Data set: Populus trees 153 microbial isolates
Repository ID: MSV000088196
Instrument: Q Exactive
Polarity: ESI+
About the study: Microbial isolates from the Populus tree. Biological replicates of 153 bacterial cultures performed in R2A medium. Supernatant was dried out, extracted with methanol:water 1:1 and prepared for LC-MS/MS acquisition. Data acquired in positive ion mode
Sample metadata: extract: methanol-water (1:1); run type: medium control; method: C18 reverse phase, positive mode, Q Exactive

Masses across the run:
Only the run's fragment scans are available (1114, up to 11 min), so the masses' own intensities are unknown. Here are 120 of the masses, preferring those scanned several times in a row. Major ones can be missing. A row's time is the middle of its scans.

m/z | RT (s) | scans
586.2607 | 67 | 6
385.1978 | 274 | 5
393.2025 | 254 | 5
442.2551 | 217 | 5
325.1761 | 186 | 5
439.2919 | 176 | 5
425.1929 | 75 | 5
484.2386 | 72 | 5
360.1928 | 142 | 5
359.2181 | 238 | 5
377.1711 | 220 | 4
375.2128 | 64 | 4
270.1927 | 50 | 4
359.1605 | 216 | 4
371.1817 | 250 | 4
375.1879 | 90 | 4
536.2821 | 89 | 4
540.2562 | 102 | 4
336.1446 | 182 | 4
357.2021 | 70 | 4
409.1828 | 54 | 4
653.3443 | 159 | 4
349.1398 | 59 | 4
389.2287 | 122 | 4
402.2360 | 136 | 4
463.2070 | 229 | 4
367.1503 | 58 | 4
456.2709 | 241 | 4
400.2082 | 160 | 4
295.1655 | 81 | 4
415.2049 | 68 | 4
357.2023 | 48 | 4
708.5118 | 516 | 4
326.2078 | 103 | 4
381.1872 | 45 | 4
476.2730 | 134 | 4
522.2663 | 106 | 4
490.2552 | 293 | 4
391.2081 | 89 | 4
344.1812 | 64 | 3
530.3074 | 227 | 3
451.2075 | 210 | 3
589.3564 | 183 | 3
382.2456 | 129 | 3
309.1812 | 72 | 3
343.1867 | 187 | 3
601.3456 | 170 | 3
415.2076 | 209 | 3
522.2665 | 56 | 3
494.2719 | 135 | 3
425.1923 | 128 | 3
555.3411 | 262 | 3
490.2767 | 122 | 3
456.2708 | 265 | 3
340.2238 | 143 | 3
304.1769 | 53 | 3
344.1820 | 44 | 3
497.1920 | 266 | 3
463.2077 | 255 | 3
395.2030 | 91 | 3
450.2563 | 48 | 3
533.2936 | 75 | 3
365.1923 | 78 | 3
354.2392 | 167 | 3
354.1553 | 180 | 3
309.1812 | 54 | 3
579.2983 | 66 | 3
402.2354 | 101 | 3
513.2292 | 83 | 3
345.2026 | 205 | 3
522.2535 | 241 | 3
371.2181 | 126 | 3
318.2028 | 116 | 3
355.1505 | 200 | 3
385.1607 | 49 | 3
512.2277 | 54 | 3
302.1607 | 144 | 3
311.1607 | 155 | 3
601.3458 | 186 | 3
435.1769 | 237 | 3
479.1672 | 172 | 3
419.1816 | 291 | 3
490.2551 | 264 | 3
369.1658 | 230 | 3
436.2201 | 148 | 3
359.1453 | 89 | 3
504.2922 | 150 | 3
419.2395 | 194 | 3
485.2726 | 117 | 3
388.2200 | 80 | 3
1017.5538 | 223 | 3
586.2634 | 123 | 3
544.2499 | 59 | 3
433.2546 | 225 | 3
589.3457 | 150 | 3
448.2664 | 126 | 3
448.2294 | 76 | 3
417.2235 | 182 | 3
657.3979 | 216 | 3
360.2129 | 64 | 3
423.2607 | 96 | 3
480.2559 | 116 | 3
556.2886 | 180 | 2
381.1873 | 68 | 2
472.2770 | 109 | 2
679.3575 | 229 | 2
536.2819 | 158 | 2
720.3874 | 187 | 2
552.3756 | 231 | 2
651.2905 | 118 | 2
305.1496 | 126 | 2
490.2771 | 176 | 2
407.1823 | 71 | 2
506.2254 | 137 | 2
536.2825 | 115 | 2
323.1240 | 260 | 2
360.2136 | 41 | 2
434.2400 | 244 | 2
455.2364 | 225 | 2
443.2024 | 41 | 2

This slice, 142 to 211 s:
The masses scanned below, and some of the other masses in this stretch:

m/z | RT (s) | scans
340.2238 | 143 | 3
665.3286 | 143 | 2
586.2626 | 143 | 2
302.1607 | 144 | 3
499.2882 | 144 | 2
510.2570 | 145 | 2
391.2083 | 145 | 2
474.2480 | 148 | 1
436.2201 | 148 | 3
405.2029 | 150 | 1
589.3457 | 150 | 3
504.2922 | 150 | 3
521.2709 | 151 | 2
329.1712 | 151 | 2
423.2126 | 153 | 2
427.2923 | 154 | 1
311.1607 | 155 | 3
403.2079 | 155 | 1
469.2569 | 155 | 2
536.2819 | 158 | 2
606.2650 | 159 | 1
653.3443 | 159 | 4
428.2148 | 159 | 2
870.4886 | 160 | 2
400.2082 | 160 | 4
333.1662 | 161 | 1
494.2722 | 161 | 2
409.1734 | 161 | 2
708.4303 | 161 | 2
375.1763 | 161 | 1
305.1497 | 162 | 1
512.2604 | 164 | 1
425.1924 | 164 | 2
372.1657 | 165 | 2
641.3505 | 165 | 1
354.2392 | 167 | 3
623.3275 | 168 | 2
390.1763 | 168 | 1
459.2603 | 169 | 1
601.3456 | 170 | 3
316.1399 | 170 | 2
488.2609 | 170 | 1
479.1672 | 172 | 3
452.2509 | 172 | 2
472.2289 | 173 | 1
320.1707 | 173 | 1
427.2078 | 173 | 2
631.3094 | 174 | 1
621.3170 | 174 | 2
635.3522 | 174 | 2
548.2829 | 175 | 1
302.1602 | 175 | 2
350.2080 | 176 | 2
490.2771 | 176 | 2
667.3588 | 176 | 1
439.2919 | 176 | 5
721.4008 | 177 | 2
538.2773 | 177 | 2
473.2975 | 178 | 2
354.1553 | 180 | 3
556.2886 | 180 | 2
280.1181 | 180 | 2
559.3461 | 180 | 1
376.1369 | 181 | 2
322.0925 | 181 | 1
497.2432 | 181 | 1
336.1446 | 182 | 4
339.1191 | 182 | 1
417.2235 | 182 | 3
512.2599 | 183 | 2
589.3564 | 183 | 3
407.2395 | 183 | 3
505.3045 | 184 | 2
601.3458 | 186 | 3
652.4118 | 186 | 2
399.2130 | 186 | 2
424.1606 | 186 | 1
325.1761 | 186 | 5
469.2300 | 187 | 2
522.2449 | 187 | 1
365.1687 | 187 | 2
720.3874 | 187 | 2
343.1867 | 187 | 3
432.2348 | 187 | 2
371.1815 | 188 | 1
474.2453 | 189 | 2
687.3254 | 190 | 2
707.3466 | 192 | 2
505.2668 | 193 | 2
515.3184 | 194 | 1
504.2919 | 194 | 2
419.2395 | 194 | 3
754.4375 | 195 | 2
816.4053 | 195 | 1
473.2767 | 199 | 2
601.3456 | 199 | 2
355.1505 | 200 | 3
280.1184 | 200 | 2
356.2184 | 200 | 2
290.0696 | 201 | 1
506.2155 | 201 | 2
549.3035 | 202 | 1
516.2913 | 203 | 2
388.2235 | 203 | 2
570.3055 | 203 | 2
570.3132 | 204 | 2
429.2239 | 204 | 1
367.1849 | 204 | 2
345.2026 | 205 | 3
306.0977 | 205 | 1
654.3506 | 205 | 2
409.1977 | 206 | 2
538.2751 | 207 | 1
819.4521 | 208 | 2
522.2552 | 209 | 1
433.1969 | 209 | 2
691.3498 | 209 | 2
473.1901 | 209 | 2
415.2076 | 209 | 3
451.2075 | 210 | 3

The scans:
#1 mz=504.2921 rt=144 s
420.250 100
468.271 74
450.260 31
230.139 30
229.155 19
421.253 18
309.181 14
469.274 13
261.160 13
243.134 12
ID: Peaks explained: 468.271 C23H38N3O7+, 450.260 C23H36N3O6+, 420.250 C22H34N3O5+, 309.181 C16H25N2O4+, 230.139 C11H20NO4+, 229.155 C11H21N2O3+. Tentative composition C23H42N3O9+.

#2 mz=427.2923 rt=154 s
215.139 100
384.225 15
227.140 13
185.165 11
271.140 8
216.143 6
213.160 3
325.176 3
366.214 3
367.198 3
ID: Assigned product ions: 271.140 C11H19N4O4+, 227.140 C11H19N2O3+, 215.139 C10H19N2O3+, 185.165 C10H21N2O+. Ion C21H39N4O5+, likely [M+H]+ of C21H38N4O5; structure open.

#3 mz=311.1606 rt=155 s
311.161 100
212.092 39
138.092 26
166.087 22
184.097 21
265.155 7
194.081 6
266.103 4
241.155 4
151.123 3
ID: Composition C15H23N2O5+; not identified further.

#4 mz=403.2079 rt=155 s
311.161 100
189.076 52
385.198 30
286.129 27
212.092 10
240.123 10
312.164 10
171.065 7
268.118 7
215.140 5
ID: Assigned product ions: 311.161 C15H23N2O5+, 189.076 C8H13O5+. Ion C18H31N2O8+, likely [M+H]+ of C18H30N2O8; structure open.

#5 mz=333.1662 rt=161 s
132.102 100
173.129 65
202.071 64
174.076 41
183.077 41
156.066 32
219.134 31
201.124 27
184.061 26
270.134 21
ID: Fragment formulas: 202.071 C8H12NO5+, 183.077 C8H11N2O3+, 174.076 C7H12NO4+, 173.129 C8H17N2O2+, 156.066 C7H10NO3+, 132.102 C6H14NO2+. Ion C14H25N2O7+, likely [M+H]+ of C14H24N2O7; structure open.

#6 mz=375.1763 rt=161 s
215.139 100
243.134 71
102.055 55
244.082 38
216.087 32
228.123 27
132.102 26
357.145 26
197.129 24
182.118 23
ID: Ion C16H27N2O8+, likely [M+H]+ of C16H26N2O8; structure open. Likely class: Carboxylic acids and derivatives.

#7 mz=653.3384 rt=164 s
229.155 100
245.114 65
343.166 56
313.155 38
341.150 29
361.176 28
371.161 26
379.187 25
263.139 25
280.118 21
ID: Ion C31H49N4O11+, likely [M+H]+ of C31H48N4O11; structure open.

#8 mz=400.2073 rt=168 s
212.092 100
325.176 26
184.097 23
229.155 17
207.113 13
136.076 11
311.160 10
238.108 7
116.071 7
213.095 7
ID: Fragment formulas: 325.176 C16H25N2O5+, 212.092 C10H14NO4+. Ion C18H30N3O7+, likely [M+H]+ of C18H29N3O7; structure open.

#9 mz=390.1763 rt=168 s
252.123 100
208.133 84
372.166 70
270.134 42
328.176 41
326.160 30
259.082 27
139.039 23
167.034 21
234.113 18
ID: Fragment formulas: 372.166 C17H26NO8+, 252.123 C13H18NO4+, 208.133 C12H18NO2+. Composition C17H28NO9+; not identified further. Likely class: Carboxylic acids and derivatives.

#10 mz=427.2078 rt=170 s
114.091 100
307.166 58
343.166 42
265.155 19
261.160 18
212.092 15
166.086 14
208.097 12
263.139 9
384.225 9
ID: Ion C20H31N2O8+, likely [M+H]+ of C20H30N2O8; structure open.

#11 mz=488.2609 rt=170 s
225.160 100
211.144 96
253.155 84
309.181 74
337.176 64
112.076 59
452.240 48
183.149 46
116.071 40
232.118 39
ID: Fragment formulas: 337.176 C17H25N2O5+, 309.181 C16H25N2O4+, 253.155 C13H21N2O3+, 225.160 C12H21N2O2+, 211.144 C11H19N2O2+, 112.076 C6H10NO+. Ion C22H38N3O9+, likely [M+H]+ of C22H37N3O9; structure open. Likely class: Carboxylic acids and derivatives.

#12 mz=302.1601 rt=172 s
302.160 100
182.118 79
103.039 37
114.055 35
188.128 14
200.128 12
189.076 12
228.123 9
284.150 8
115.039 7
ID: Fragments: 188.128 C9H18NO3+, 182.118 C10H16NO2+, 114.055 C5H8NO2+, 103.039 C4H7O3+. Composition C14H24NO6+; not identified further.

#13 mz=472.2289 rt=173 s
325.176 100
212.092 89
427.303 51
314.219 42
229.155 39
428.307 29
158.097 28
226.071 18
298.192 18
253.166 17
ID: Assigned product ions: 325.176 C16H25N2O5+, 229.155 C11H21N2O3+, 212.092 C10H14NO4+, 158.097 C11H12N+. Ion C21H34N3O9+, likely [M+H]+ of C21H33N3O9; structure open.

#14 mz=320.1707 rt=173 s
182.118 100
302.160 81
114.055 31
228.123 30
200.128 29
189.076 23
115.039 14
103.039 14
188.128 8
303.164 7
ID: Peaks explained: 302.160 C14H24NO6+, 182.118 C10H16NO2+, 114.055 C5H8NO2+. Ion C14H26NO7+, likely [M+H]+ of C14H25NO7; structure open. Likely class: Carboxylic acids and derivatives.

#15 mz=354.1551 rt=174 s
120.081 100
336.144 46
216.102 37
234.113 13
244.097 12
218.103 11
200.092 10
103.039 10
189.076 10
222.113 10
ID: Assigned product ions: 336.144 C17H22NO6+, 244.097 C14H14NO3+, 234.113 C13H16NO3+, 216.102 C13H14NO2+. Ion C17H24NO7+, likely [M+H]+ of C17H23NO7; structure open. Likely class: Carboxylic acids and derivatives.

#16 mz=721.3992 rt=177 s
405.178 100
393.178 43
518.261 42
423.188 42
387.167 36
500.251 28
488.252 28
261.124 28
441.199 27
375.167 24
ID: Peaks explained: 518.261 C34H33FN3O+, 387.167 C20H19N8O+. Formula only (level 4): C41H49FN8O3, [M+H]+.

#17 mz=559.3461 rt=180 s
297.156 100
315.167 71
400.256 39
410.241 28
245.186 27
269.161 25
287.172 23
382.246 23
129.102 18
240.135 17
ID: Fragment formulas: 400.256 C18H34N5O5+, 315.167 C13H23N4O5+, 297.156 C13H21N4O4+. Ion C25H47N6O8+, likely [M+H]+ of C25H46N6O8; structure open. Likely class: Carboxylic acids and derivatives.

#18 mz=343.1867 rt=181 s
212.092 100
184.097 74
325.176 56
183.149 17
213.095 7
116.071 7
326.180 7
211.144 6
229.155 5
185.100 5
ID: Composition C16H27N2O6+; not identified further.

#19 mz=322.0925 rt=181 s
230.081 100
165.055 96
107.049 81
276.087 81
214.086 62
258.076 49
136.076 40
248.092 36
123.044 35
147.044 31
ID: Fragments: 276.087 C14H14NO5+, 258.076 C14H12NO4+, 230.081 C13H12NO3+, 214.086 C13H12NO2+, 165.055 C9H9O3+, 107.049 C7H7O+. Composition C15H16NO7+; not identified further. Likely class: Carboxylic acids and derivatives.

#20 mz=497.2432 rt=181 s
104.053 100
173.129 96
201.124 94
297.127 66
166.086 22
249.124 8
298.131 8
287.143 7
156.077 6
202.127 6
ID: Assigned product ions: 173.129 C8H17N2O2+, 104.053 C4H10NS+. Ion C23H37N4O6S+, likely [M+H]+ of C23H36N4O6S; structure open.

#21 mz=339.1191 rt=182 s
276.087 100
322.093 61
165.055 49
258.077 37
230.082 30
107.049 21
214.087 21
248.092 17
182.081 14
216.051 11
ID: Assigned ions: 322.093 C15H16NO7+, 276.087 C14H14NO5+, 258.077 C14H12NO4+, 230.082 C13H12NO3+, 165.055 C9H9O3+, 107.049 C7H7O+. Composition C15H19N2O7+; not identified further.

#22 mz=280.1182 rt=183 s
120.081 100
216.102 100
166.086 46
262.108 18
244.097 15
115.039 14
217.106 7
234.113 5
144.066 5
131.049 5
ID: Fragment formulas: 262.108 C14H16NO4+, 244.097 C14H14NO3+, 234.113 C13H16NO3+, 216.102 C13H14NO2+, 166.086 C9H12NO2+, 115.039 C5H7O3+. Ion C14H18NO5+, likely [M+H]+ of C14H17NO5; structure open. Likely class: Carboxylic acids and derivatives.
Structure candidates for C14H17NO5 [M+H]+, most likely first:
  5-[[(1S)-1-carboxy-2-phenylethyl]amino]-5-oxopentanoic acid, O=C(O)CCCC(=O)NC(Cc1ccccc1)C(=O)O (0.14)
  CC(CC(=O)NC(Cc1ccccc1)C(=O)O)C(=O)O (in silico) (0.04)
  CC(CC(=O)O)C(=O)NC(Cc1ccccc1)C(=O)O (in silico) (0.04)
  something else (0.78)

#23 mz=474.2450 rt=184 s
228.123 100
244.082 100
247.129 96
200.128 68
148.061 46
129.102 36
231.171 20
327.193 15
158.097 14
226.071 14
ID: Assigned product ions: 247.129 C10H19N2O5+, 244.082 C10H14NO6+, 231.171 C11H23N2O3+, 228.123 C11H18NO4+, 200.128 C10H18NO3+, 148.061 C5H10NO4+. Ion C21H36N3O9+, likely [M+H]+ of C21H35N3O9; structure open.

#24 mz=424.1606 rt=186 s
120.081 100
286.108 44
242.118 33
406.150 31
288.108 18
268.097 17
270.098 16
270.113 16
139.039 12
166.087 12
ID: Peaks explained: 406.150 C20H24NO8+, 288.108 C12H18NO7+, 286.108 C16H16NO4+, 270.113 C16H16NO3+, 270.098 C12H16NO6+, 242.118 C15H16NO2+. Composition C20H26NO9+; not identified further. Likely class: Carboxylic acids and derivatives.

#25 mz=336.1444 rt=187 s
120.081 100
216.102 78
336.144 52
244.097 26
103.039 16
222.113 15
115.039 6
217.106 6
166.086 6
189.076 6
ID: This mass peaks at the same time as that of scan 15, and the two masses fit one molecule, C17H23NO7, as [M+H]+ there and [M+H-H2O]+ here. That would make the ion C17H22NO6+.

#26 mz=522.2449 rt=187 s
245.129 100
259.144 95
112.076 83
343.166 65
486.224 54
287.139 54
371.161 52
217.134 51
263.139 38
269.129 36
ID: Assigned product ions: 259.144 C15H19N2O2+, 245.129 C14H17N2O2+. Ion C25H36N3O9+, likely [M+H]+ of C25H35N3O9; structure open.
Structure candidates for C25H35N3O9 [M+H]+, most likely first:
  O=C(CN1CCCC1C(=O)NC(Cc1ccccc1)C(=O)N1CCCC1C(=O)O)C(O)C(O)C(O)CO (in silico) (0.16)
  something else (0.84)

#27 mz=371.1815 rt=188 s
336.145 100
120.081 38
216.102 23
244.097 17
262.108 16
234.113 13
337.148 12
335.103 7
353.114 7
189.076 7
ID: Fragments: 336.145 C17H22NO6+, 244.097 C14H14NO3+. Ion C17H27N2O7+, likely [M+NH4]+ of C17H23NO7; structure open. Likely class: Carboxylic acids and derivatives.

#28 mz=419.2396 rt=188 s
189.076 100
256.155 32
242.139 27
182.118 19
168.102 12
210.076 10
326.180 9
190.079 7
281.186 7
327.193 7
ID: Assigned product ions: 256.155 C13H22NO4+, 242.139 C12H20NO4+, 189.076 C8H13O5+, 182.118 C10H16NO2+. Tentative composition C19H35N2O8+.

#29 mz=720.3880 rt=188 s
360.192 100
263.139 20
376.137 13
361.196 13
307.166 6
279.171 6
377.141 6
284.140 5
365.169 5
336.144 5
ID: Tentative composition C32H55N7NaO10+. The call may need more than this one scan.

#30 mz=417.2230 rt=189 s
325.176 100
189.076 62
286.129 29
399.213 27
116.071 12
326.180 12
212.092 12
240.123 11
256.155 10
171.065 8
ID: Fragment formulas: 399.213 C19H31N2O7+, 325.176 C16H25N2O5+, 286.129 C13H20NO6+, 212.092 C10H14NO4+, 189.076 C8H13O5+, 116.071 C5H10NO2+. Ion C19H33N2O8+, likely [M+H]+ of C19H32N2O8; structure open. Likely class: Carboxylic acids and derivatives.

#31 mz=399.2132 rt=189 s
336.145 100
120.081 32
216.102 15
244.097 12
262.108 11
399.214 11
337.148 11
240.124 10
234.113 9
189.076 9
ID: Appears at about the same time as scan 30, and the two masses fit one molecule, C19H32N2O8, as [M+H]+ there and [M+H-H2O]+ here. The ion is then C19H31N2O7+.

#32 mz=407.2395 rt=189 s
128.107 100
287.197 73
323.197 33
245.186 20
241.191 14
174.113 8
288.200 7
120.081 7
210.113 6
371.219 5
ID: Fragment formulas: 323.197 C17H27N2O4+, 287.197 C14H27N2O4+, 245.186 C12H25N2O3+, 241.191 C13H25N2O2+, 174.113 C8H16NO3+, 128.107 C7H14NO+. Ion C18H35N2O8+, likely [M+H]+ of C18H34N2O8; structure open.

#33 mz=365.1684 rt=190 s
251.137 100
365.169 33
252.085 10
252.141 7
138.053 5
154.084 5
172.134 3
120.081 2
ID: Peaks explained: 252.085 C10H15NNaO5+, 251.137 C11H20N2NaO3+. Ion C16H26N2NaO6+, likely [M+Na]+ of C16H26N2O6; structure open.

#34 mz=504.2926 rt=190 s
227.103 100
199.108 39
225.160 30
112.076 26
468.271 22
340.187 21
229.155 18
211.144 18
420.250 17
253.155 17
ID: Ion C23H42N3O9+, likely [M+H]+ of C23H41N3O9; structure open. A better scan would help confirm this.

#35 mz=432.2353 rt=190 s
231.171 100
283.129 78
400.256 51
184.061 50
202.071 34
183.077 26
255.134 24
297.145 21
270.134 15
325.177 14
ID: Assigned product ions: 283.129 C13H19N2O5+, 231.171 C11H23N2O3+, 202.071 C8H12NO5+, 184.061 C8H10NO4+. Ion C19H34N3O8+, likely [M+H]+ of C19H33N3O8; structure open.

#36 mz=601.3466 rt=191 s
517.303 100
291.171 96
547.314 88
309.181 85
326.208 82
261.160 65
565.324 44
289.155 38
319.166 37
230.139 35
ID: Fragments: 547.314 C28H43N4O7+, 326.208 C16H28N3O4+, 309.181 C16H25N2O4+, 291.171 C16H23N2O3+. Ion C28H49N4O10+, likely [M+H]+ of C28H48N4O10; structure open.

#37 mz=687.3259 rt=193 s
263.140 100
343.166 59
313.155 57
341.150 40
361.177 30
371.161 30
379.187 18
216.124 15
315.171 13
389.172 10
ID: Ion C34H47N4O11+, likely [M+H]+ of C34H46N4O11; structure open. Likely class: Carboxylic acids and derivatives.

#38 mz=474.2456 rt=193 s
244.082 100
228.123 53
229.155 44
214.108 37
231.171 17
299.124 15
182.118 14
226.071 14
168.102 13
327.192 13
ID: Peaks explained: 244.082 C10H14NO6+, 229.155 C11H21N2O3+, 228.123 C11H18NO4+. Tentative composition C21H36N3O9+.

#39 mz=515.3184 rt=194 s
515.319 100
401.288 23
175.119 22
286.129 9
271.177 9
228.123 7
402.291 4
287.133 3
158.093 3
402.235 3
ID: Fragments: 401.288 C18H37N6O4+, 286.129 C13H20NO6+, 271.177 C12H23N4O3+, 228.123 C11H18NO4+, 175.119 C6H15N4O2+, 158.093 C6H12N3O2+. Ion C23H43N6O7+, likely [M+H]+ of C23H42N6O7; structure open.

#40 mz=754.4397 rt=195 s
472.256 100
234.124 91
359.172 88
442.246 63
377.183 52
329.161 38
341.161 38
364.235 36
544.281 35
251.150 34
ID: Unknown.

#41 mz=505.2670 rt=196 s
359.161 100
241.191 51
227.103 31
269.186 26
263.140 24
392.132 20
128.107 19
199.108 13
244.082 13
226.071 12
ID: Fragment formulas: 359.161 C19H23N2O5+, 269.186 C14H25N2O3+, 263.140 C14H19N2O3+, 241.191 C13H25N2O2+, 227.103 C10H15N2O4+, 128.107 C7H14NO+. Ion C25H37N4O7+, likely [M+H]+ of C25H36N4O7; structure open.

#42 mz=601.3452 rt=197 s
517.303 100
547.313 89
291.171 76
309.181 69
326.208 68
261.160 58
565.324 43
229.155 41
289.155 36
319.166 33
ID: Fragment formulas: 547.313 C28H43N4O7+, 309.181 C16H25N2O4+, 291.171 C16H23N2O3+. Ion C28H49N4O10+, likely [M+H]+ of C28H48N4O10; structure open.

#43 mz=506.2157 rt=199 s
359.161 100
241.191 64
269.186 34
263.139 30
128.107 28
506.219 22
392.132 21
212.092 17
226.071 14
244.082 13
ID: Tentative composition C24H32N3O9+. A better scan would help confirm this.

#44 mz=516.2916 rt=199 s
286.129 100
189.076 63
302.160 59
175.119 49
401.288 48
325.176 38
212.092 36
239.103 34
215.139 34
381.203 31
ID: Tentative composition C24H42N3O9+. A better scan would help confirm this.

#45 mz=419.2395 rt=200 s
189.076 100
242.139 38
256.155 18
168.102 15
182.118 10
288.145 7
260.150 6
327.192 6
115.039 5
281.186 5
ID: Tentative composition C19H35N2O8+.

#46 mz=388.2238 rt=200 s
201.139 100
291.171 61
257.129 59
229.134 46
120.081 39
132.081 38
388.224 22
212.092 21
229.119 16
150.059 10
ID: Assigned ions: 291.171 C16H23N2O3+, 201.139 C13H17N2+. Ion C21H30N3O4+, likely [M+H]+ of C21H29N3O4; structure open. Likely class: Carboxylic acids and derivatives.

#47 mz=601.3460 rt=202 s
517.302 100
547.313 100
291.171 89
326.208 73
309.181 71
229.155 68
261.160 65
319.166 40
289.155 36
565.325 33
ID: Tentative composition C28H49N4O10+. A better scan would help confirm this.

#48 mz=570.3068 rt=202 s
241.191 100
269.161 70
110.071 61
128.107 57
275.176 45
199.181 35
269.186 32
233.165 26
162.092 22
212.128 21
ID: Low-mass fragments fit 128.107 C7H14NO+, 110.071 C5H8N3+.

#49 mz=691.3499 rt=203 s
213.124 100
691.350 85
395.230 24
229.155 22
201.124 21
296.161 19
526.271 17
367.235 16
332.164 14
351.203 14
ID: Assigned product ions: 395.230 C19H31N4O5+, 229.155 C11H21N2O3+, 213.124 C10H17N2O3+, 201.124 C9H17N2O3+. Tentative composition C33H51N6O8S+.

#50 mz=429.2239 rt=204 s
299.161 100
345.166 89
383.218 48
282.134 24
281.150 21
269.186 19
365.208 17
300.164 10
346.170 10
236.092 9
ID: Assigned product ions: 383.218 C19H31N2O6+, 345.166 C15H25N2O7+, 299.161 C14H23N2O5+. Ion C20H33N2O8+, likely [M+H]+ of C20H32N2O8; structure open. Likely class: Carboxylic acids and derivatives.

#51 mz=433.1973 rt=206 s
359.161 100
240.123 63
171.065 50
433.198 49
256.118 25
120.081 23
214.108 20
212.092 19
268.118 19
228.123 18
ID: Fragment formulas: 359.161 C19H23N2O5+, 240.123 C12H18NO4+. Ion C22H29N2O7+, likely [M+H]+ of C22H28N2O7; structure open.

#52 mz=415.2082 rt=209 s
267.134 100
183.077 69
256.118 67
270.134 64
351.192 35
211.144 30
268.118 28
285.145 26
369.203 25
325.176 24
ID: Assigned product ions: 351.192 C18H27N2O5+, 270.134 C13H20NO5+, 267.134 C13H19N2O4+, 256.118 C12H18NO5+, 211.144 C11H19N2O2+, 183.077 C8H11N2O3+. Ion C19H31N2O8+, likely [M+H]+ of C19H30N2O8; structure open.

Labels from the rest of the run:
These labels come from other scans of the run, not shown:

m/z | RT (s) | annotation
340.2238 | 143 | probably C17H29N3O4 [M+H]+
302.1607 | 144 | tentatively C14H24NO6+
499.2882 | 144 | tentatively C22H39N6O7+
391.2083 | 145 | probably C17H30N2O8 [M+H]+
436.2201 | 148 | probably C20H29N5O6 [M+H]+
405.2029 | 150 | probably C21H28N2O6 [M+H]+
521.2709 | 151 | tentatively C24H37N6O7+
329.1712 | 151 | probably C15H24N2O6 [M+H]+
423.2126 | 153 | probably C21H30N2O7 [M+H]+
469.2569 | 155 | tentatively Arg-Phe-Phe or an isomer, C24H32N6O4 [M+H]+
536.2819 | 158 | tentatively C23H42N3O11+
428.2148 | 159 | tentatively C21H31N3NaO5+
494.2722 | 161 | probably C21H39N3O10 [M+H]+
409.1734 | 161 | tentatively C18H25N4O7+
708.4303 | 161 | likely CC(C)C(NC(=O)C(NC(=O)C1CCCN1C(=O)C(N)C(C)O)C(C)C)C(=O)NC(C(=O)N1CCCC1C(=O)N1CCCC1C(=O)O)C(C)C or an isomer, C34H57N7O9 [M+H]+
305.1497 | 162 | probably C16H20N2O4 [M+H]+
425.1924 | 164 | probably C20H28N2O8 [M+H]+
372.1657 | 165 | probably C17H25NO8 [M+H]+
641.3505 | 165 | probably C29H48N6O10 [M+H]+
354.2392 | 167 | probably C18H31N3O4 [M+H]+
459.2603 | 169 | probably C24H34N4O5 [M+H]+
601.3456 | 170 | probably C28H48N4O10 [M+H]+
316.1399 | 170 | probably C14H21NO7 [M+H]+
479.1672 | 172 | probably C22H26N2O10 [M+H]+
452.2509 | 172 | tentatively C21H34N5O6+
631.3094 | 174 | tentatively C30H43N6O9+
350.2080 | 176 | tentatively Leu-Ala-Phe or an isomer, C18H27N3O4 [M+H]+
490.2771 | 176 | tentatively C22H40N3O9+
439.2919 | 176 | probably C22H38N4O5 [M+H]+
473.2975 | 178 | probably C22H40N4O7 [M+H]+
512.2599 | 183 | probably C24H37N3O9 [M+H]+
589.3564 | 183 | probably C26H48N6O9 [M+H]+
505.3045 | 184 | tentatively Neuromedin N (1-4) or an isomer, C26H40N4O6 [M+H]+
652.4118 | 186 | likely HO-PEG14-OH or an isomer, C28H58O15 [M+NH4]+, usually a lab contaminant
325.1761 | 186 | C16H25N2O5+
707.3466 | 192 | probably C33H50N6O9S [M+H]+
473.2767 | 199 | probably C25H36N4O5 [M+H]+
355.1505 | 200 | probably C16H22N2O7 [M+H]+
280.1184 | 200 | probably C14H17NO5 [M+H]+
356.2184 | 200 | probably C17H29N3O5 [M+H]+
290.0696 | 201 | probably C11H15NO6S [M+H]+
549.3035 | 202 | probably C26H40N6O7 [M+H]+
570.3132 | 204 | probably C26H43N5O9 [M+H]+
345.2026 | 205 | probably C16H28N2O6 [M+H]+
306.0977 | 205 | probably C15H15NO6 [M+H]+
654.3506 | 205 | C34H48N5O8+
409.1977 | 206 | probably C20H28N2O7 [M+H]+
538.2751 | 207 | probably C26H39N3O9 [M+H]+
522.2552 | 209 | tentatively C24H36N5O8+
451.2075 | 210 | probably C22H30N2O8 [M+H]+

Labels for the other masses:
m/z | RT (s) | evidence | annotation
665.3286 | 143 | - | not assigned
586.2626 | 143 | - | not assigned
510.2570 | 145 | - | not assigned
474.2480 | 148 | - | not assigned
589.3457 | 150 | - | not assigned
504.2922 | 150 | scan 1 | tentatively C23H42N3O9+
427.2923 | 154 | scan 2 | probably C21H38N4O5 [M+H]+
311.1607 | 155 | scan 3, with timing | probably [M+H-H2O]+ of the molecule that gives 329.1712 (C15H24N2O6)
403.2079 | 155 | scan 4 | probably C18H30N2O8 [M+H]+
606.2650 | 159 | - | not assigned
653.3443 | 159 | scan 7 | probably C31H48N4O11 [M+H]+
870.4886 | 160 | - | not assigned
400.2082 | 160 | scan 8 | probably C18H29N3O7 [M+H]+
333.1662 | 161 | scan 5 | probably C14H24N2O7 [M+H]+
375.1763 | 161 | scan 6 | probably C16H26N2O8 [M+H]+
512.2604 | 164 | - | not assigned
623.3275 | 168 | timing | probably [M+Na]+ of the molecule that gives 601.3456 (C28H48N4O10)
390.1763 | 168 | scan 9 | C17H28NO9+
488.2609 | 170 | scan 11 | probably C22H37N3O9 [M+H]+
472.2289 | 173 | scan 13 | probably C21H33N3O9 [M+H]+
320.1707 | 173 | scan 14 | probably C14H25NO7 [M+H]+
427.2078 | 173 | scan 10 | probably C20H30N2O8 [M+H]+
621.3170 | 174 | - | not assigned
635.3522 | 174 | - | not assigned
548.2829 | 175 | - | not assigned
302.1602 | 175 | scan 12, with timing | probably [M+H-H2O]+ of the molecule that gives 320.1707 (C14H25NO7)
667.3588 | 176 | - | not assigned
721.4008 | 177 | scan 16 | probably C41H49FN8O3 [M+H]+
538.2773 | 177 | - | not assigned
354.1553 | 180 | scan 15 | probably C17H23NO7 [M+H]+
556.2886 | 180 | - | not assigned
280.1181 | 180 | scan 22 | probably C14H17NO5 [M+H]+
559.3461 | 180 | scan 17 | probably C25H46N6O8 [M+H]+
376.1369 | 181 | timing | probably [M+Na]+ of the molecule that gives 354.1553 (C17H23NO7)
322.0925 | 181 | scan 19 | C15H16NO7+
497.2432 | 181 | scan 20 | probably C23H36N4O6S [M+H]+
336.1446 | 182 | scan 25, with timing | probably [M+H-H2O]+ of the molecule that gives 354.1553 (C17H23NO7)
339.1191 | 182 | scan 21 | C15H19N2O7+
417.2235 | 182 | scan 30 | probably C19H32N2O8 [M+H]+
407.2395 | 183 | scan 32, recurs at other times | probably C18H34N2O8 [M+H]+ (perhaps background, or a peak's tail)
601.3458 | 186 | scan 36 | probably C28H48N4O10 [M+H]+
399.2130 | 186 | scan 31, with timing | probably [M+H-H2O]+ of the molecule that gives 417.2235 (C19H32N2O8)
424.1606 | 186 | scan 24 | C20H26NO9+
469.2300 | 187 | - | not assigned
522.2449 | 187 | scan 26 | probably C25H35N3O9 [M+H]+
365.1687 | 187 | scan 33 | probably C16H26N2O6 [M+Na]+
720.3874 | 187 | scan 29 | tentatively C32H55N7NaO10+
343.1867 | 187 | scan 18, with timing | probably [M+H]+ of the molecule that gives 365.1687 (C16H26N2O6)
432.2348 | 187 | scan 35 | probably C19H33N3O8 [M+H]+
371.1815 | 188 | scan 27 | probably C17H23NO7 [M+NH4]+
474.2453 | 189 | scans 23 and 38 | probably C21H35N3O9 [M+H]+
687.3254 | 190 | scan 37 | probably C34H46N4O11 [M+H]+
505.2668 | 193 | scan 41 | probably C25H36N4O7 [M+H]+
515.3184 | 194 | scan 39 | probably C23H42N6O7 [M+H]+
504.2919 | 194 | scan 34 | probably C23H41N3O9 [M+H]+
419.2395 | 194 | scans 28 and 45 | tentatively C19H35N2O8+
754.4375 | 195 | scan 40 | not assigned
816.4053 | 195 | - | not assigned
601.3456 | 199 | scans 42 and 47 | probably C28H48N4O10 [M+H]+
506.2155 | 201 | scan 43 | tentatively C24H32N3O9+
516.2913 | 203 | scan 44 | tentatively C24H42N3O9+
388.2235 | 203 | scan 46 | probably C21H29N3O4 [M+H]+
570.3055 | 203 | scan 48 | not assigned
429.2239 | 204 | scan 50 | probably C20H32N2O8 [M+H]+
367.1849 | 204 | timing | probably [M+Na]+ of the molecule that gives 345.2026 (C16H28N2O6)
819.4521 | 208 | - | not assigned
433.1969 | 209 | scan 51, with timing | probably [M+H-H2O]+ of the molecule that gives 451.2075 (C22H30N2O8)
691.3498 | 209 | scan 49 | tentatively C33H51N6O8S+
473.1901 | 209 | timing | probably [M+Na]+ of the molecule that gives 451.2075 (C22H30N2O8)
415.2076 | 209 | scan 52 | probably C19H30N2O8 [M+H]+

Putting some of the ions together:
- At 151 s, 2 masses probably come from one molecule, C15H24N2O6: 329.1712 [M+H]+ and 311.1607 [M+H-H2O]+.
- At 170 s, 2 masses probably come from one molecule, C28H48N4O10: 601.3456 [M+H]+ and 623.3275 [M+Na]+.
- At 173 s, 2 masses probably come from one molecule, C14H25NO7: 320.1707 [M+H]+ and 302.1602 [M+H-H2O]+.
- At 180 s, 3 masses probably come from one molecule, C17H23NO7: 354.1553 [M+H]+, 376.1369 [M+Na]+ and 336.1446 [M+H-H2O]+.
- At 182 s, 2 masses probably come from one molecule, C19H32N2O8: 417.2235 [M+H]+ and 399.2130 [M+H-H2O]+.
- At 187 s, 2 masses probably come from one molecule, C16H26N2O6: 365.1687 [M+Na]+ and 343.1867 [M+H]+.
- At 205 s, 2 masses probably come from one molecule, C16H28N2O6: 345.2026 [M+H]+ and 367.1849 [M+Na]+.
- At 210 s, 3 masses probably come from one molecule, C22H30N2O8: 451.2075 [M+H]+, 473.1901 [M+Na]+ and 433.1969 [M+H-H2O]+.